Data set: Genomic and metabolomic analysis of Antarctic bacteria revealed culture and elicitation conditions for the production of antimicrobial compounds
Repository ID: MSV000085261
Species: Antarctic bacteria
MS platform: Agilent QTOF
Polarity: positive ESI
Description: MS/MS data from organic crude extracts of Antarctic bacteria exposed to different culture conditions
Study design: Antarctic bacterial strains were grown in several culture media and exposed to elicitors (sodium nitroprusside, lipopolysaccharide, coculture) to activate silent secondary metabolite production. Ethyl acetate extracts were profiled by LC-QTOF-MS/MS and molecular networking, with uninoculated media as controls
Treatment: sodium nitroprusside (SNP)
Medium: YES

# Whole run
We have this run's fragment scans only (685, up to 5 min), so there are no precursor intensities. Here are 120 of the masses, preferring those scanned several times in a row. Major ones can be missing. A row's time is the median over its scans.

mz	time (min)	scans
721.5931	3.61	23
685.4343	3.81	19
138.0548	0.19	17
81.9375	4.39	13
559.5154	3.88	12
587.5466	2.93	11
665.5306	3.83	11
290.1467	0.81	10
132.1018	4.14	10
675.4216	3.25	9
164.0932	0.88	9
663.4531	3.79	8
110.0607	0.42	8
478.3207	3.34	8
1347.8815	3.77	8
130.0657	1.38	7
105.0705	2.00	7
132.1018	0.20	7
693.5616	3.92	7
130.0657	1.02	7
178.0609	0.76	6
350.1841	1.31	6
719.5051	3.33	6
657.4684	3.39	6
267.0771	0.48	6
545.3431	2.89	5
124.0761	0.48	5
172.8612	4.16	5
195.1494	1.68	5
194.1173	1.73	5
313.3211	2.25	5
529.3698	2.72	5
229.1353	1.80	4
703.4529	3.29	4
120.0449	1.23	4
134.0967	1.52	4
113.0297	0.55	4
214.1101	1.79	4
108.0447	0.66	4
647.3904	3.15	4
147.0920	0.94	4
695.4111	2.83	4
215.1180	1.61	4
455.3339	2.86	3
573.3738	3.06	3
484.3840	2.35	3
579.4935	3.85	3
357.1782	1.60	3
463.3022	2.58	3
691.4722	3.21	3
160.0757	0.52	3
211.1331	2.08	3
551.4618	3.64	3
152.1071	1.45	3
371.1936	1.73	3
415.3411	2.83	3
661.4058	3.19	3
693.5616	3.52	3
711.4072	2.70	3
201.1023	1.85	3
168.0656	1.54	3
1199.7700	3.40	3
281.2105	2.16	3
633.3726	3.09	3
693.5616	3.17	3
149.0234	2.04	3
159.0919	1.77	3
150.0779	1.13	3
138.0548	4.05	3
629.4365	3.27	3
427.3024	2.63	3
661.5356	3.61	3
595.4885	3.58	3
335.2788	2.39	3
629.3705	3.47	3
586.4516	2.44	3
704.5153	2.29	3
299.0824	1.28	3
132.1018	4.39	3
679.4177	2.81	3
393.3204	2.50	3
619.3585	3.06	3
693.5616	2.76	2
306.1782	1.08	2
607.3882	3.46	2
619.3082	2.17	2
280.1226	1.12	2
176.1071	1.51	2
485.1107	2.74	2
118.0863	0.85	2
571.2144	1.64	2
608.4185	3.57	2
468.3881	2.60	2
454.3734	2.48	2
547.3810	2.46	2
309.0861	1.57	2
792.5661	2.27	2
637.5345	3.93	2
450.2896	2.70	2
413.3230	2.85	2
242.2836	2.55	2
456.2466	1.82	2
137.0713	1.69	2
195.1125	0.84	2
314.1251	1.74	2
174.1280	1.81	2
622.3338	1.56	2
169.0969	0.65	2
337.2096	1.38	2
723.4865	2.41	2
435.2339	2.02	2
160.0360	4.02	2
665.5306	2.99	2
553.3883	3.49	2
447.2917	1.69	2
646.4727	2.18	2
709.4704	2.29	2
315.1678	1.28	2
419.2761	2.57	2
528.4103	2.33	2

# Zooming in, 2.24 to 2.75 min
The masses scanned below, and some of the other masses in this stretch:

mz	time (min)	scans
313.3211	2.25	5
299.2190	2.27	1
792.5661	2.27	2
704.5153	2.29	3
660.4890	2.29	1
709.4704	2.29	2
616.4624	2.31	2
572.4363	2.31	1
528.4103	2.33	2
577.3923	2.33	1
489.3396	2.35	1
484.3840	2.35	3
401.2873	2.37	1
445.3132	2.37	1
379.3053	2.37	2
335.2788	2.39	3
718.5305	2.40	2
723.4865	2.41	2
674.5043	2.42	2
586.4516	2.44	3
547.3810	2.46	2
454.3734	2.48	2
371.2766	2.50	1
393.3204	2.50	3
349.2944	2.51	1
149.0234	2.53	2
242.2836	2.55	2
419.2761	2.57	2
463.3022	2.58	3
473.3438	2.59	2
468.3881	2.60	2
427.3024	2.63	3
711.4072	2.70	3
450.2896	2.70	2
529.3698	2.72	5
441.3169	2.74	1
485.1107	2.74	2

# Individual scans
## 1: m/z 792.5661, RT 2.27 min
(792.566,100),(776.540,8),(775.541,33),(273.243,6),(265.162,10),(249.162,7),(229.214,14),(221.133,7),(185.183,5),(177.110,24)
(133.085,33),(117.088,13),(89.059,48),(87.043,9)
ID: C38H82NO15+; most likely C38H78O15 as [M+NH4]+. No structure assigned. Likely class: Organooxygen compounds.
Chance of each structure for C38H78O15 [M+NH4]+:
  CCCCCCCCCCOCCOCCOCCOCCOCCOCCOCCOCCOCCOCCOCCOCCOCCOCCO, p=49%
  not listed, p=51%
Peak formulas, by exact mass:
  87.043 C4H7O2+
  89.059 C4H9O2+
  133.085 C6H13O3+
  177.110 C8H17O4+
  221.133 C17H17+
  229.214 C14H29O2+
  249.162 C19H21+
  265.162 C12H25O6+
  273.243 C16H33O3+
  775.541 C38H79O15+ (loss of NH3)
  776.540 C37H78NO15+ (loss of CH4)
  792.566 precursor

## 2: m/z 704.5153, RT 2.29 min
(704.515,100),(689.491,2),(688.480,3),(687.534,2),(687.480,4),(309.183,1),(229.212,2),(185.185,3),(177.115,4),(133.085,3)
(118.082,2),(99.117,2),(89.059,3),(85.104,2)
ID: Tentative composition C34H74NO13+.
Peak formulas, by exact mass:
  89.059 C4H9O2+
  99.117 C7H15+
  133.085 C6H13O3+
  309.183 C21H25O2+
  687.480 C34H71O13+ (loss of NH3)
  688.480 C33H70NO13+ (loss of CH4)
  704.515 precursor

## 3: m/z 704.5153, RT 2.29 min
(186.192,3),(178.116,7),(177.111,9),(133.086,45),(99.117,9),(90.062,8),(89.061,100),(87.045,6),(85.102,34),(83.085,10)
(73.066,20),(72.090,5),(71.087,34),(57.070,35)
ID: Tentatively CCCCCCCCCCOCCOCCOCCOCCOCCOCCOCCOCCOCCOCCOCCOCCO or a related isomer (C34H70O13, [M+NH4]+). Likely class: Organooxygen compounds.
Peak formulas, by exact mass:
  57.070 C4H9+
  73.066 C4H9O+
  83.085 C6H11+
  85.102 C6H13+
  87.045 C4H7O2+
  89.061 C4H9O2+
  99.117 C7H15+
  133.086 C6H13O3+
  177.111 C8H17O4+

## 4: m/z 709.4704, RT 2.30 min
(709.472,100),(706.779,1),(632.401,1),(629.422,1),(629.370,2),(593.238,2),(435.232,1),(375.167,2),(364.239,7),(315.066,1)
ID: Appears at about the same time as scan 3, and the two masses fit one molecule, C34H70O13, as [M+NH4]+ there and [M+Na]+ here. Tentatively CCCCCCCCCCOCCOCCOCCOCCOCCOCCOCCOCCOCCOCCOCCOCCO or a related isomer (C34H70O13, [M+Na]+). Likely class: Organooxygen compounds. Another ion of the same compound would help confirm this.
Peak formulas, by exact mass:
  375.167 C17H27O9+
  709.472 precursor

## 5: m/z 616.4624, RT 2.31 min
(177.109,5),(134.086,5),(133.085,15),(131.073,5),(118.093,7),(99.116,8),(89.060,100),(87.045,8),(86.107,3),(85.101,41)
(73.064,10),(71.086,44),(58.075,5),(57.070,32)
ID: C30H66NO11+; most likely C30H62O11 as [M+NH4]+. No structure assigned.
Chance of each structure for C30H62O11 [M+NH4]+:
  CCCCCCCCCCOCCOCCOCCOCCOCCOCCOCCOCCOCCOCCO, p=46%
  not listed, p=54%
Peak formulas, by exact mass:
  57.070 C4H9+
  71.086 C5H11+
  73.064 C4H9O+
  85.101 C6H13+
  87.045 C4H7O2+
  89.060 C4H9O2+
  99.116 C7H15+
  133.085 C6H13O3+

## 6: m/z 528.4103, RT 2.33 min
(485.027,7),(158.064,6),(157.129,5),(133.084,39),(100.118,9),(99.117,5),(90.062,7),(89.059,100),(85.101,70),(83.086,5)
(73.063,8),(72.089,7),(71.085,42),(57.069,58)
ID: Tentatively CCCCCCCCCCOCCOCCOCCOCCOCCOCCOCCOCCO or a related isomer (C26H54O9, [M+NH4]+). Likely class: Organooxygen compounds.
Peak formulas, by exact mass:
  57.069 C4H9+
  71.085 C5H11+
  83.086 C6H11+
  85.101 C6H13+
  89.059 C4H9O2+
  99.117 C7H15+
  133.084 C6H13O3+

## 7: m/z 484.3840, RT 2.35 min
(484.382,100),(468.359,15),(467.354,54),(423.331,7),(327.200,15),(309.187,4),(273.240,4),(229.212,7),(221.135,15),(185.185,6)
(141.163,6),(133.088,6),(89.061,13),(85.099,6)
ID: Tentative composition C24H54NO8+. A better scan would help confirm this.
Chance of each structure for C24H50O8 [M+NH4]+:
  CCCCCCCCCCOCCOCCOCCOCCOCCOCCOCCO, p=24%
  not listed, p=76%
Peak formulas, by exact mass:
  85.099 C6H13+
  89.061 C4H9O2+
  141.163 C10H21+
  327.200 C14H31O8+
  423.331 C22H47O7+ (loss of C2H7NO)
  467.354 C24H51O8+ (loss of NH3)
  484.382 precursor

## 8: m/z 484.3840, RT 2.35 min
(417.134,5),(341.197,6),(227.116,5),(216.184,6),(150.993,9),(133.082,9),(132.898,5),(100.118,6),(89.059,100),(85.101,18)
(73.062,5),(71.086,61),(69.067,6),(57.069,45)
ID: Tentatively CCCCCCCCCCOCCOCCOCCOCCOCCOCCOCCO or a related isomer (C24H50O8, [M+NH4]+). Likely class: Organooxygen compounds.
Peak formulas, by exact mass:
  57.069 C4H9+
  71.086 C5H11+
  85.101 C6H13+
  89.059 C4H9O2+

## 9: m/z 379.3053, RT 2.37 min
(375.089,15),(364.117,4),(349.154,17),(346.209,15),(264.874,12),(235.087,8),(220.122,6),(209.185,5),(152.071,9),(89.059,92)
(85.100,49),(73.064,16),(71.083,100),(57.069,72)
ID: C20H43O6+; most likely C20H42O6 as [M+H]+. No structure assigned. A better scan would help confirm this.
Chance of each structure for C20H42O6 [M+H]+:
  2-[2-[2-[2-(2-decoxyethoxy)ethoxy]ethoxy]ethoxy]ethanol, CCCCCCCCCCOCCOCCOCCOCCOCCO, p=31%
  CCCCCCC(C)CCOCCOCCOCCOCCOCCO, p=5%
  CCCCCCCC(C)COCCOCCOCCOCCOCCO, p=3%
  CCCCCC(C)CCCOCCOCCOCCOCCOCCO, p=3%
  CC(C)CCCCCCCOCCOCCOCCOCCOCCO, p=3%
  not listed, p=55%
Peak formulas, by exact mass:
  57.069 C4H9+
  73.064 C4H9O+
  85.100 C6H13+
  89.059 C4H9O2+

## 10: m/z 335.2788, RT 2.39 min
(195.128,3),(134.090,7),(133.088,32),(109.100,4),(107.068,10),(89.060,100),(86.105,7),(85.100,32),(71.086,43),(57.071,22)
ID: Tentatively 2-[2-[2-(2-decoxyethoxy)ethoxy]ethoxy]ethanol, CCCCCCCCCCOCCOCCOCCOCCO or a related isomer (C18H38O5, [M+H]+).
Peak formulas, by exact mass:
  57.071 C4H9+
  71.086 C5H11+
  85.100 C6H13+
  109.100 C8H13+

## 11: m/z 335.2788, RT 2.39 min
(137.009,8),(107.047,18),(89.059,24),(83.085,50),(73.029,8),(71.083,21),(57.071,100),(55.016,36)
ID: C18H39O5+; most likely C18H38O5 as [M+H]+. No structure assigned. A better scan would help confirm this.
Chance of each structure for C18H38O5 [M+H]+:
  2-[2-[2-(2-decoxyethoxy)ethoxy]ethoxy]ethanol, CCCCCCCCCCOCCOCCOCCOCCO, p=31%
  2-[2-[2-[2-(7-methylnonoxy)ethoxy]ethoxy]ethoxy]ethanol, CCC(C)CCCCCCOCCOCCOCCOCCO, p=4%
  2-[2-[2-[2-(5-ethyloctoxy)ethoxy]ethoxy]ethoxy]ethanol, CCCC(CC)CCCCOCCOCCOCCOCCO, p=4%
  2-[2-[2-[2-(8-methylnonoxy)ethoxy]ethoxy]ethoxy]ethanol, CC(C)CCCCCCCOCCOCCOCCOCCO, p=3%
  2-[2-[2-[2-(2-methylnonoxy)ethoxy]ethoxy]ethoxy]ethanol, CCCCCCCC(C)COCCOCCOCCOCCO, p=3%
  not listed, p=55%
Peak formulas, by exact mass:
  57.071 C4H9+
  73.029 C3H5O2+
  83.085 C6H11+
  107.047 C7H7O+

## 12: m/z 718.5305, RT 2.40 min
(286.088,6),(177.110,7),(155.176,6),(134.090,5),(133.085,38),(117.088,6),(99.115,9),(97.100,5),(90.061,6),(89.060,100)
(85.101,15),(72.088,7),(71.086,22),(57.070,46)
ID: C35H76NO13+; most likely C35H72O13 as [M+NH4]+. No structure assigned.
Chance of each structure for C35H72O13 [M+NH4]+:
  CCCCCCCCCCCOCCOCCOCCOCCOCCOCCOCCOCCOCCOCCOCCOCCO, p=48%
  not listed, p=52%
Peak formulas, by exact mass:
  57.070 C4H9+
  71.086 C5H11+
  85.101 C6H13+
  89.060 C4H9O2+
  97.100 C7H13+
  133.085 C6H13O3+
  177.110 C8H17O4+

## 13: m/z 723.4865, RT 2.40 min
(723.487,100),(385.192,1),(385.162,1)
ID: Elutes with scan 12, and together they fit one molecule, C35H72O13, as [M+NH4]+ there and [M+Na]+ here. Tentatively CCCCCCCCCCCOCCOCCOCCOCCOCCOCCOCCOCCOCCOCCOCCOCCO or a related isomer (C35H72O13, [M+Na]+). Another ion of the same compound would help confirm this.

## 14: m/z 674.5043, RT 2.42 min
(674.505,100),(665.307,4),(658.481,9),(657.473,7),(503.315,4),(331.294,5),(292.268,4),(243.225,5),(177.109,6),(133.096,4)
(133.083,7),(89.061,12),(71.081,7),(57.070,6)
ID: Ion formula C33H72NO12+; adduct and structure open. A better scan would help confirm this.

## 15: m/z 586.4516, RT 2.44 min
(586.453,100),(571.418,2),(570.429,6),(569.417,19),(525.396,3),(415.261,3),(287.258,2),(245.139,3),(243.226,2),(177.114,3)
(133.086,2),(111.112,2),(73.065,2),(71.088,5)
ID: Ion formula C29H64NO10+; adduct and structure open. A better scan would help confirm this.

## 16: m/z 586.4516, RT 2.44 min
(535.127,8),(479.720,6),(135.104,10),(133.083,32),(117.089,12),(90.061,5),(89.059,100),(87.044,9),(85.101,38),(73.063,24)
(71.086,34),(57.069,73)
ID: Tentatively CCCCCCCCCCCOCCOCCOCCOCCOCCOCCOCCOCCOCCO or a related isomer (C29H60O10, [M+NH4]+). Likely class: Organooxygen compounds.
Peak formulas, by exact mass:
  57.069 C4H9+
  71.086 C5H11+
  73.063 C4H9O+
  85.101 C6H13+
  87.044 C4H7O2+
  89.059 C4H9O2+

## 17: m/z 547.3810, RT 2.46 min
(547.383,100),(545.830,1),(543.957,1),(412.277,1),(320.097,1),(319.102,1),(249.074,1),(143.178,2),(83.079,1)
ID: Tentative composition C27H56NaO9+. Another ion of the same compound would help confirm this.

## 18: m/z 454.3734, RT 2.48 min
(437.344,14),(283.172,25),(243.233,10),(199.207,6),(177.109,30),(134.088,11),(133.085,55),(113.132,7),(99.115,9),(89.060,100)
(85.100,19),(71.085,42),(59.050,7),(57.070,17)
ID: Tentatively CCCCCCCCCCCOCCOCCOCCOCCOCCOCCO or a related isomer (C23H48O7, [M+NH4]+). Likely class: Organooxygen compounds.
Peak formulas, by exact mass:
  57.070 C4H9+
  59.050 C3H7O+
  71.085 C5H11+
  85.100 C6H13+
  89.060 C4H9O2+
  113.132 C8H17+
  133.085 C6H13O3+
  199.207 C13H27O+
  243.233 C15H31O2+
  283.172 C12H27O7+
  437.344 C23H49O7+ (loss of NH3)

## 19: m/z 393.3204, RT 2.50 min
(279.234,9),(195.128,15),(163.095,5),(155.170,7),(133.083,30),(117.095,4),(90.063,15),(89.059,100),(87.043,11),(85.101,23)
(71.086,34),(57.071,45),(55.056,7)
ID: Tentatively 2-[2-[2-[2-(2-undecoxyethoxy)ethoxy]ethoxy]ethoxy]ethanol, CCCCCCCCCCCOCCOCCOCCOCCOCCO or a related isomer (C21H44O6, [M+H]+).
Peak formulas, by exact mass:
  57.071 C4H9+
  71.086 C5H11+
  85.101 C6H13+
  87.043 C4H7O2+
  163.095 C7H15O4+

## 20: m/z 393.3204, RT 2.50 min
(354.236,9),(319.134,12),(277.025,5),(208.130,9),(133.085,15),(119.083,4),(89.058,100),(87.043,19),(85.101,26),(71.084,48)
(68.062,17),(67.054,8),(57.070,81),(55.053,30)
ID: Tentatively 2-[2-[2-[2-(2-undecoxyethoxy)ethoxy]ethoxy]ethoxy]ethanol, CCCCCCCCCCCOCCOCCOCCOCCOCCO or a related isomer (C21H44O6, [M+H]+). Likely class: Organooxygen compounds.
Peak formulas, by exact mass:
  55.053 C4H7+
  57.070 C4H9+
  67.054 C5H7+
  71.084 C5H11+
  85.101 C6H13+
  87.043 C4H7O2+

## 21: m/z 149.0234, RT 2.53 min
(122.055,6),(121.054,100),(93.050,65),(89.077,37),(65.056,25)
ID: Tentative composition C8H5O3+. A better scan would help confirm this.

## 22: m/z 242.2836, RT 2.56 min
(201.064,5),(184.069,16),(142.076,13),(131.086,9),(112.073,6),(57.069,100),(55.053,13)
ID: Ion formula C16H36N+; adduct and structure open. Likely class: Organonitrogen compounds.
Peak formulas, by exact mass:
  55.053 C4H7+
  57.069 C4H9+

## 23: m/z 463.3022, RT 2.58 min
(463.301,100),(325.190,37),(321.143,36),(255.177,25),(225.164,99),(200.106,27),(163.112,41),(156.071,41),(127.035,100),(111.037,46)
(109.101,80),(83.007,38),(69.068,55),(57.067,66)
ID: Tentative composition C25H44NaO6+. A better scan would help confirm this.

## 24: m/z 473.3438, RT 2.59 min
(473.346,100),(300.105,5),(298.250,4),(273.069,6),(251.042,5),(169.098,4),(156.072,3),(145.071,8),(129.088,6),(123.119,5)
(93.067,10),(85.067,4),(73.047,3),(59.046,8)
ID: Tentative composition C24H50NaO7+. Another ion of the same compound would help confirm this.

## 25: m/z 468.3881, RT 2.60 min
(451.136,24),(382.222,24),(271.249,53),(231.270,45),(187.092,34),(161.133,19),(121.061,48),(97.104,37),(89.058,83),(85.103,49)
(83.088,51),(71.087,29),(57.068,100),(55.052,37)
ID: Ion formula C24H54NO7+; adduct and structure open. A better scan would help confirm this. Much of the strong signal is not assigned to this ion.

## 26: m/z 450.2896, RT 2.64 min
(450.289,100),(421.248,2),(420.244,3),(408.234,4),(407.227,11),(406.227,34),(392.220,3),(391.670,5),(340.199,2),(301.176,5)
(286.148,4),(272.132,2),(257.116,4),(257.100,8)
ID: Tentative composition C31H36N3+.
Peak formulas, by exact mass:
  406.227 C28H28N3+ (loss of C3H8)
  420.244 C29H30N3+ (loss of C2H6)
  450.289 precursor

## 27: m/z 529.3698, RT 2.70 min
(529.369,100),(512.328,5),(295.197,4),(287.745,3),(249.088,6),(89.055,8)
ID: Tentative composition C29H53O8+. Another ion of the same compound would help confirm this.

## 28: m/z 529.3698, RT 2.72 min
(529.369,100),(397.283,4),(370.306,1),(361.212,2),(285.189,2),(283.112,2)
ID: Tentative composition C29H53O8+. Another ion of the same compound would help confirm this.

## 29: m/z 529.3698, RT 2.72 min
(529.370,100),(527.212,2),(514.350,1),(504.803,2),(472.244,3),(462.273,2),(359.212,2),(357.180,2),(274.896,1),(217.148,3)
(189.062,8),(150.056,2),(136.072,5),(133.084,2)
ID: Tentative composition C29H53O8+. Another ion of the same compound would help confirm this.

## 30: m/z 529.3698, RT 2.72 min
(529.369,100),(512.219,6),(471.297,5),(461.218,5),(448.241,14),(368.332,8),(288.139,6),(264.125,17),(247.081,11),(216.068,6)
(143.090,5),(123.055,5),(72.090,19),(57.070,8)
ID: Tentative composition C29H53O8+. Another ion of the same compound would help confirm this.

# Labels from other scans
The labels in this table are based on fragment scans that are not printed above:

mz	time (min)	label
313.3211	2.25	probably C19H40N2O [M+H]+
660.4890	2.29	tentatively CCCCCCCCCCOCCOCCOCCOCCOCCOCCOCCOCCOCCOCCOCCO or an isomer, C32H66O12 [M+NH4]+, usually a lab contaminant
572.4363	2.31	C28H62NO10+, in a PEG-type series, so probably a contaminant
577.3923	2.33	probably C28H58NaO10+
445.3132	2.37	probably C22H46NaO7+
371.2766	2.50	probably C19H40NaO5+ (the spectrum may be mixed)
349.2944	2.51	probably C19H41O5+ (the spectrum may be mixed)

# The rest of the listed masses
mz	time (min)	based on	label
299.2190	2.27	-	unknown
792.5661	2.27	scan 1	probably C38H78O15 [M+NH4]+
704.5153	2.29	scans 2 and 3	tentatively CCCCCCCCCCOCCOCCOCCOCCOCCOCCOCCOCCOCCOCCOCCOCCO or an isomer, C34H70O13 [M+NH4]+, usually a lab contaminant
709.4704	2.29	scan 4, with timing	probably [M+Na]+ of the molecule that gives 704.5153 (C34H70O13), usually a lab contaminant
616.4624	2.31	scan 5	probably C30H62O11 [M+NH4]+, in a PEG-type series, so probably a contaminant
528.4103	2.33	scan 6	tentatively CCCCCCCCCCOCCOCCOCCOCCOCCOCCOCCOCCO or an isomer, C26H54O9 [M+NH4]+, usually a lab contaminant
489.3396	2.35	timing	probably [M+Na]+ of the molecule that gives 484.3840 (tentatively CCCCCCCCCCOCCOCCOCCOCCOCCOCCOCCO or an isomer), usually a lab contaminant
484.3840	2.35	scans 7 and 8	tentatively CCCCCCCCCCOCCOCCOCCOCCOCCOCCOCCO or an isomer, C24H50O8 [M+NH4]+, usually a lab contaminant
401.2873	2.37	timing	probably [M+Na]+ of the molecule that gives 379.3053 (C20H42O6)
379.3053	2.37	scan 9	probably C20H42O6 [M+H]+
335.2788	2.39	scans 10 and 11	tentatively 2-[2-[2-(2-decoxyethoxy)ethoxy]ethoxy]ethanol or an isomer, C18H38O5 [M+H]+, usually a lab contaminant
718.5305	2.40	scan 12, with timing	probably [M+NH4]+ of the molecule that gives 723.4865 (C35H72O13), usually a lab contaminant
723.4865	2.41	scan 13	tentatively CCCCCCCCCCCOCCOCCOCCOCCOCCOCCOCCOCCOCCOCCOCCOCCO or an isomer, C35H72O13 [M+Na]+, usually a lab contaminant
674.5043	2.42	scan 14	probably C33H72NO12+
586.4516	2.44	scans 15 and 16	tentatively CCCCCCCCCCCOCCOCCOCCOCCOCCOCCOCCOCCOCCO or an isomer, C29H60O10 [M+NH4]+, usually a lab contaminant
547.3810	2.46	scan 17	tentatively C27H56NaO9+
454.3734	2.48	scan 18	tentatively CCCCCCCCCCCOCCOCCOCCOCCOCCOCCO or an isomer, C23H48O7 [M+NH4]+, usually a lab contaminant
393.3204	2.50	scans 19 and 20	tentatively 2-[2-[2-[2-(2-undecoxyethoxy)ethoxy]ethoxy]ethoxy]ethanol or an isomer, C21H44O6 [M+H]+, usually a lab contaminant
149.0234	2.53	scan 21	tentatively C8H5O3+
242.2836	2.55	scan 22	C16H36N+
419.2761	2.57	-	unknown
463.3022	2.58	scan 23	tentatively C25H44NaO6+
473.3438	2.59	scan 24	tentatively C24H50NaO7+
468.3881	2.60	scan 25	probably C24H54NO7+ (the spectrum may be mixed)
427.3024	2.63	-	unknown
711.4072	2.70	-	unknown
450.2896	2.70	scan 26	tentatively C31H36N3+
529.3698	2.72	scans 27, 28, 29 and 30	tentatively C29H53O8+
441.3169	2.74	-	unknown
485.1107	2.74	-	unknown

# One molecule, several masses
- At 2.29 min, 2 masses probably come from one molecule, tentatively CCCCCCCCCCOCCOCCOCCOCCOCCOCCOCCOCCOCCOCCOCCOCCO or an isomer (C34H70O13), usually a lab contaminant: 704.5153 [M+NH4]+ and 709.4704 [M+Na]+.
- At 2.35 min, 2 masses probably come from one molecule, tentatively CCCCCCCCCCOCCOCCOCCOCCOCCOCCOCCO or an isomer (C24H50O8), usually a lab contaminant: 484.3840 [M+NH4]+ and 489.3396 [M+Na]+.
- At 2.37 min, 2 masses probably come from one molecule, C20H42O6: 379.3053 [M+H]+ and 401.2873 [M+Na]+.
- At 2.41 min, 2 masses probably come from one molecule, tentatively CCCCCCCCCCCOCCOCCOCCOCCOCCOCCOCCOCCOCCOCCOCCOCCO or an isomer (C35H72O13), usually a lab contaminant: 723.4865 [M+Na]+ and 718.5305 [M+NH4]+.